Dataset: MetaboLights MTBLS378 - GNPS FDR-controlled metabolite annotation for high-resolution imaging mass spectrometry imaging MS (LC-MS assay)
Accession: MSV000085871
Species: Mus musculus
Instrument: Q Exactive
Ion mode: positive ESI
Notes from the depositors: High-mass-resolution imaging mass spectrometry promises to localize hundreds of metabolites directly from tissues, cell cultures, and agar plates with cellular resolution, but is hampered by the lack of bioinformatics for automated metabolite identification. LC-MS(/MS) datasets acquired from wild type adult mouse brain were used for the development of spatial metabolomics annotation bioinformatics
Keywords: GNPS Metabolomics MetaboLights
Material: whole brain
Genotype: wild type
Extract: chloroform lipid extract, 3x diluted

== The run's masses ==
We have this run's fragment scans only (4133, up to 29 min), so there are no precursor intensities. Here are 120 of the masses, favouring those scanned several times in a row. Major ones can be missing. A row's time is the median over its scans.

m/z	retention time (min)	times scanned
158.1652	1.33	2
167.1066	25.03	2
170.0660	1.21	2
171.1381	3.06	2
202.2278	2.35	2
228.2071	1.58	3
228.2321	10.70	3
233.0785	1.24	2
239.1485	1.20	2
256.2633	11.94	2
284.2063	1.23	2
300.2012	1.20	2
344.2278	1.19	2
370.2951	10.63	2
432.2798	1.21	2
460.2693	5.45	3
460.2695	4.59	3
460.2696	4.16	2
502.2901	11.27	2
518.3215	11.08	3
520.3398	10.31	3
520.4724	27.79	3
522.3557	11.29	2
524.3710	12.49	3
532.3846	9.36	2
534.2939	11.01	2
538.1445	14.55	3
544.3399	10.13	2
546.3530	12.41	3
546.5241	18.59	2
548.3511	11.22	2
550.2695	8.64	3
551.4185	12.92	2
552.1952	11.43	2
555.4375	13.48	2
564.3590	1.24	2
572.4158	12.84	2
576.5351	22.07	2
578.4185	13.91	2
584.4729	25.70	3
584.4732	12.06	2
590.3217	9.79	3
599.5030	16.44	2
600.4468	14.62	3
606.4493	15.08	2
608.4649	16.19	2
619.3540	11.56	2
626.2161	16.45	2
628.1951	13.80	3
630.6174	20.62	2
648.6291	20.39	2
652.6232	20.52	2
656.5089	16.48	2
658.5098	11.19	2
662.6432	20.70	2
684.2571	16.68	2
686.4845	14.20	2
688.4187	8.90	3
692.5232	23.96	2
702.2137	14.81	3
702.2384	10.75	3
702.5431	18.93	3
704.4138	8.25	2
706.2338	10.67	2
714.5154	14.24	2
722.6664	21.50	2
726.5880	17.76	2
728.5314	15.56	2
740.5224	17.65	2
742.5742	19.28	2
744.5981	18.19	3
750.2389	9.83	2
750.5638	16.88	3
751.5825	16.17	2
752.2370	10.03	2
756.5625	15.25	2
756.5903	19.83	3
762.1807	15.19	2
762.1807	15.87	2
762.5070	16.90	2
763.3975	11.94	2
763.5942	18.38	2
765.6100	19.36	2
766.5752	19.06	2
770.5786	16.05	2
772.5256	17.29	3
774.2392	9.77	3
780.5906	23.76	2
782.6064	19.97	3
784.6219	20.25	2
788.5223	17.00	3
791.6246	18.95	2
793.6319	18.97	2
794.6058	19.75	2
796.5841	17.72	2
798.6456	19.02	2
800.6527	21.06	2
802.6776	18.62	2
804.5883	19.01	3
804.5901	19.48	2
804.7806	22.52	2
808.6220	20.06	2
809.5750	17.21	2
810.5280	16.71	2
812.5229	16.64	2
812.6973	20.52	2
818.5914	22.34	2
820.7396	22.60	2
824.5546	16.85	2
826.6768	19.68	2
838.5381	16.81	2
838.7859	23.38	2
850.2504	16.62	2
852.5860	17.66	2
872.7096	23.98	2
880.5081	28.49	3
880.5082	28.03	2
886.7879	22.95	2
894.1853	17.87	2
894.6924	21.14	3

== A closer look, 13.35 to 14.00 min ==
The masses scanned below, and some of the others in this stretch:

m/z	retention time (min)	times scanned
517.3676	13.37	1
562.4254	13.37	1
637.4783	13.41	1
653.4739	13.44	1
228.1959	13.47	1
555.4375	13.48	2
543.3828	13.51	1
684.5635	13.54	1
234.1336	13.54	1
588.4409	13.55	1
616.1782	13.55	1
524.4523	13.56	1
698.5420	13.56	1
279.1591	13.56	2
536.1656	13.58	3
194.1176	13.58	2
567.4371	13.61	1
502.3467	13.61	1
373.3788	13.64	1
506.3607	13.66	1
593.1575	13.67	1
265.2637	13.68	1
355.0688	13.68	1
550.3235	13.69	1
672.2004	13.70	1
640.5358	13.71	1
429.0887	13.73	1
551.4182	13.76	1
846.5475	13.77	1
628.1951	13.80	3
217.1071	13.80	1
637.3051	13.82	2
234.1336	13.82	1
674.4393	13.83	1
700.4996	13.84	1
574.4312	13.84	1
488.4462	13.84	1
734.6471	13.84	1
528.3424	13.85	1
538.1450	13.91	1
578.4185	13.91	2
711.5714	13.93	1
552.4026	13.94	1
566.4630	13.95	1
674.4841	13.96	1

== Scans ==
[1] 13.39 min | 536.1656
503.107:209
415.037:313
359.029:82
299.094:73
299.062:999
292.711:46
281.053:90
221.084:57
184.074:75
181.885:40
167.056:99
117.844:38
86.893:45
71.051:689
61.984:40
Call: Reads as siloxane background ion.

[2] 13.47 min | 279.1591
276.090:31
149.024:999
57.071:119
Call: Assigned product ions: 149.024 C8H5O3+, 57.071 C4H9+. [M+H]+ of C16H22O4; a weak lead is Diisobutyl phthalate, CC(C)COC(=O)c1ccccc1C(=O)OCC(C)C or something close to it. Likely class: Benzene and substituted derivatives.

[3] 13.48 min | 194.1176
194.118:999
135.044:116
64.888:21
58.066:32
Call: Peaks explained: 135.044 C8H7O2+, 58.066 C3H8N+. Likely formula C11H15NO2 ([M+H]+, ion C11H16NO2+).
Chance of each structure for C11H15NO2 [M+H]+: 1,3-Benzodioxolylbutanamine, CCC(N)Cc1ccc2c(c1)OCO2, p=11%; CNC(C)Cc1cccc(C(=O)O)c1 (in silico), p=9%; 3-[[ethyl(methyl)amino]methyl]benzoic acid, CCN(C)Cc1cccc(C(=O)O)c1, p=5%; none of these, p=75%

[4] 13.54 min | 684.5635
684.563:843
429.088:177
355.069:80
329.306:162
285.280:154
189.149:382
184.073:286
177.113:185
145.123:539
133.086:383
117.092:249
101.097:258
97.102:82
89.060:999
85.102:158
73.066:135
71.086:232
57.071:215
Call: Assigned product ions: 189.149 C10H21O3+, 145.123 C8H17O2+, 117.092 C6H13O2+, 101.097 C6H13O+. Likely formula C36H74O10 ([M+NH4]+, ion C36H78NO10+). Likely class: Organooxygen compounds.
Chance of each structure for C36H74O10 [M+NH4]+: CCCCCCCCCCCCCCOCCOCCOCCOCCOCCOCCOCCOCCOCCOCCCC (in silico), p=13%; none of these, p=87%

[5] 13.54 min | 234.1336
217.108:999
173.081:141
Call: Fragments: 217.108 C10H17O5+, 173.081 C8H13O4+. [M+NH4]+ of C10H16O5: Lactone G (AA-DEG), O=C1CCCCC(=O)OCCOCCO1, or an isomer much like it.
Chance of each structure for C10H16O5 [M+NH4]+: Lactone G (AA-DEG), O=C1CCCCC(=O)OCCOCCO1, p=46%; none of these, p=54%

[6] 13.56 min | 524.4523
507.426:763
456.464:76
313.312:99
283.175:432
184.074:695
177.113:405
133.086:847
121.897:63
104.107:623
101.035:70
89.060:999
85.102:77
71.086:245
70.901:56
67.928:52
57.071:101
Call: Neutral losses: NH3 to 507.426. Small ions: 133.086 C6H13O3+, 104.107 C5H14NO+, 101.035 C3H5N2O2+, 89.060 C4H9O2+, 85.102 C6H13+.

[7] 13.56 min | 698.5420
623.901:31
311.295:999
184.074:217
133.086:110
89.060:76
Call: Fragment formulas: 311.295 C20H39O2+, 133.086 C6H13O3+, 89.060 C4H9O2+. Likely CCCCCCCCCCCCCCCCCC(=O)OCCOCCOCCOCCOCCOCCOCCOCCOCCO or a close isomer (C36H72O11, [M+NH4]+). Likely class: Fatty Acyls.

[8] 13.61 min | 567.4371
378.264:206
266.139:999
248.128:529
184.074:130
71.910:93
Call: Peaks explained: 378.264 C22H36NO4+, 266.139 C14H20NO4+, 248.128 C14H18NO3+. Likely formula C32H55NO6 ([M+NH4]+, ion C32H59N2O6+).

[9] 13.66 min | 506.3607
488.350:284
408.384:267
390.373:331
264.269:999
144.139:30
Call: Peaks explained: 488.350 C26H51NO5P+, 408.384 C26H50NO2+, 264.269 C18H34N+. Probably CerP 26:1;O2, C26H52NO6P, as [M+H]+.

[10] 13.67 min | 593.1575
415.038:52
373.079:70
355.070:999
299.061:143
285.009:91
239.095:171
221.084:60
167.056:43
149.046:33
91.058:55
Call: Reads as siloxane background ion.

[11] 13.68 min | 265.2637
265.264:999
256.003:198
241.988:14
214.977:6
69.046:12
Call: Best ion formula, uncertain: C17H33N2+. This scan alone may not settle the call.

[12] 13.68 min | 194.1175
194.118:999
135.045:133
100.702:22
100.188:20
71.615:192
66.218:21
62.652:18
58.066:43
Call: Ion formula C11H16NO2+; adduct and structure open.

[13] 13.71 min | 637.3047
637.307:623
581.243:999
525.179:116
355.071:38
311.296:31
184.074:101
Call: Best ion formula, uncertain: C33H51O8P2+. Another ion of the same compound would help confirm this.

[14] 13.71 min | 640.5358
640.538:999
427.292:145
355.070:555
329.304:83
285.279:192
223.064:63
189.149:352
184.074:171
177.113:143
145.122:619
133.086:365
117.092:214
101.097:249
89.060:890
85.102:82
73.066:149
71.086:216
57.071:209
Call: Fragments: 285.279 C18H37O2+, 189.149 C10H21O3+, 145.122 C8H17O2+, 117.092 C6H13O2+, 101.097 C6H13O+, 71.086 C5H11+. Likely formula C34H70O9 ([M+NH4]+, ion C34H74NO9+). Likely class: Organooxygen compounds.

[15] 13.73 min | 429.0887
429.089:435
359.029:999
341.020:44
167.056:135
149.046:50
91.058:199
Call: Reads as siloxane background ion.

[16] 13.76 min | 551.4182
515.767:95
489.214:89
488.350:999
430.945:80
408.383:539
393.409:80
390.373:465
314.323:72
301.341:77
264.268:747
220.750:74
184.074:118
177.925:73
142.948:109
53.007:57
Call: Fragments: 488.350 C26H51NO5P+, 408.383 C26H50NO2+, 393.409 C27H53O+, 390.373 C26H48NO+. Best ion formula, uncertain: C28H60N2O6P+.
Chance of each structure for C28H56NO6P [M+NH4]+: CCCCCCCCCCCCCC=CC(O)C(COP(=O)(O)OCC)NC(=O)CCCCCCC (in silico), p=9%; none of these, p=91%

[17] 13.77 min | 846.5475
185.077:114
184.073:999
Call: Best ion formula, uncertain: C44H81NO12P+.

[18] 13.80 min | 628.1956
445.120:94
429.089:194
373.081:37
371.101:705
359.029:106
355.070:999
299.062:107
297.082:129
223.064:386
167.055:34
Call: Reads as siloxane background ion.

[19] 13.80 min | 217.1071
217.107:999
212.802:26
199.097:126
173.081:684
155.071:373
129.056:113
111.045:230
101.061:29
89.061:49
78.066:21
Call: Ion formula C10H17O5+; adduct and structure open. This scan alone may not settle the call.

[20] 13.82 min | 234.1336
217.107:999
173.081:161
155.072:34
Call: Fragments: 217.107 C10H17O5+, 173.081 C8H13O4+. [M+NH4]+ of C10H16O5: Lactone G (AA-DEG), O=C1CCCCC(=O)OCCOCCO1, or an isomer much like it.
Chance of each structure for C10H16O5 [M+NH4]+: Lactone G (AA-DEG), O=C1CCCCC(=O)OCCOCCO1, p=46%; none of these, p=54%

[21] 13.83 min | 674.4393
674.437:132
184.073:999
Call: Probably PS 29:1, C35H66NO10P, as [M+H-H2O]+.

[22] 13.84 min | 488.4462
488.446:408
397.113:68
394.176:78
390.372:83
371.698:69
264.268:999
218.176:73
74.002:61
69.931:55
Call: Peaks explained: 390.372 C26H48NO+, 264.268 C18H34N+. Lipid: Cer 18:1;O2/14:2 (C32H59NO3, [M+H-H2O]+). Double-bond positions are not determined.

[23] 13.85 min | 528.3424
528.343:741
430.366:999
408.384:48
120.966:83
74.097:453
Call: Fragments: 430.366 C26H49NNaO2+, 74.097 C4H12N+. Lipid CerP 26:1;O2 (C26H52NO6P, [M+Na]+); chains and positions are not fixed.

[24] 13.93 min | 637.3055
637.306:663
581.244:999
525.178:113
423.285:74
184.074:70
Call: Best ion formula, uncertain: C33H51O8P2+. Another ion of the same compound would help confirm this.

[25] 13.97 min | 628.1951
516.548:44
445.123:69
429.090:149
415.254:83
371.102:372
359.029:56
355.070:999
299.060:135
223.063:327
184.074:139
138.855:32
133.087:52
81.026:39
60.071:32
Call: Reads as siloxane background ion.

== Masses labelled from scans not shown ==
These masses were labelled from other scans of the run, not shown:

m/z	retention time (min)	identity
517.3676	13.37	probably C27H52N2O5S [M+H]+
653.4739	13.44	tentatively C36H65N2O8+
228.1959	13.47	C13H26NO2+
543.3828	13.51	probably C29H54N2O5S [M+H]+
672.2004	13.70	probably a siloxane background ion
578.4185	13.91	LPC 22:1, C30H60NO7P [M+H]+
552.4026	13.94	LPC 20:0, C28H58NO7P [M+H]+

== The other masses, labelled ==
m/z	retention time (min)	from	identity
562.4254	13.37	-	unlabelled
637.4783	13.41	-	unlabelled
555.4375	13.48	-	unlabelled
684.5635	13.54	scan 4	probably C36H74O10 [M+NH4]+, in a PEG-type series, so probably a contaminant
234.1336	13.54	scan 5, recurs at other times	Lactone G (AA-DEG) or an isomer, C10H16O5 [M+NH4]+, usually a lab contaminant (perhaps background, or a peak's tail)
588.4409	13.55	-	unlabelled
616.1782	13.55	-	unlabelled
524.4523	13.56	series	probably a PEG-type polymer or detergent, one of a series with steps of C2H4O
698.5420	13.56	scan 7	likely CCCCCCCCCCCCCCCCCC(=O)OCCOCCOCCOCCOCCOCCOCCOCCOCCO or an isomer, C36H72O11 [M+NH4]+, usually a lab contaminant
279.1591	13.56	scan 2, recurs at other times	tentatively Diisobutyl phthalate or an isomer, C16H22O4 [M+H]+, usually a lab contaminant (perhaps background, or a peak's tail)
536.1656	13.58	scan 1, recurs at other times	probably a siloxane background ion (perhaps background, or a peak's tail)
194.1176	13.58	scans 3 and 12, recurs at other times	probably C11H15NO2 [M+H]+ (perhaps background, or a peak's tail)
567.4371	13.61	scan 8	probably C32H55NO6 [M+NH4]+
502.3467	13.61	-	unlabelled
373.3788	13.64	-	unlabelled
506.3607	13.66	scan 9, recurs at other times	likely CerP 26:1;O2, C26H52NO6P [M+H]+, often an added standard (perhaps background, or a peak's tail)
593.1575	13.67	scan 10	probably a siloxane background ion
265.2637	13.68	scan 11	tentatively C17H33N2+
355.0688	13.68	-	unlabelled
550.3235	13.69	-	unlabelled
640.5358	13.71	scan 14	probably C34H70O9 [M+NH4]+, in a PEG-type series, so probably a contaminant
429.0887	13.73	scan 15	probably a siloxane background ion
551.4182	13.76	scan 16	tentatively C28H60N2O6P+
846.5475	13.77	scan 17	tentatively C44H81NO12P+
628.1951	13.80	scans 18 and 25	probably a siloxane background ion
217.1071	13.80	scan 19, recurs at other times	probably C10H17O5+ (perhaps background, or a peak's tail)
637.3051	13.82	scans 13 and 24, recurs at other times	tentatively C33H51O8P2+ (perhaps background, or a peak's tail)
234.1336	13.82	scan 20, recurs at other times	Lactone G (AA-DEG) or an isomer, C10H16O5 [M+NH4]+, usually a lab contaminant (perhaps background, or a peak's tail)
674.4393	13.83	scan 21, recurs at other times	likely PS 29:1, C35H66NO10P [M+H-H2O]+ (perhaps background, or a peak's tail)
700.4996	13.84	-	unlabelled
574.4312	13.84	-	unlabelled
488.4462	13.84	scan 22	Cer 18:1;O2/14:2, C32H59NO3 [M+H-H2O]+
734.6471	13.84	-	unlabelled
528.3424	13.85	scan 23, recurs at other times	CerP 26:1;O2, C26H52NO6P [M+Na]+ (perhaps background, or a peak's tail)
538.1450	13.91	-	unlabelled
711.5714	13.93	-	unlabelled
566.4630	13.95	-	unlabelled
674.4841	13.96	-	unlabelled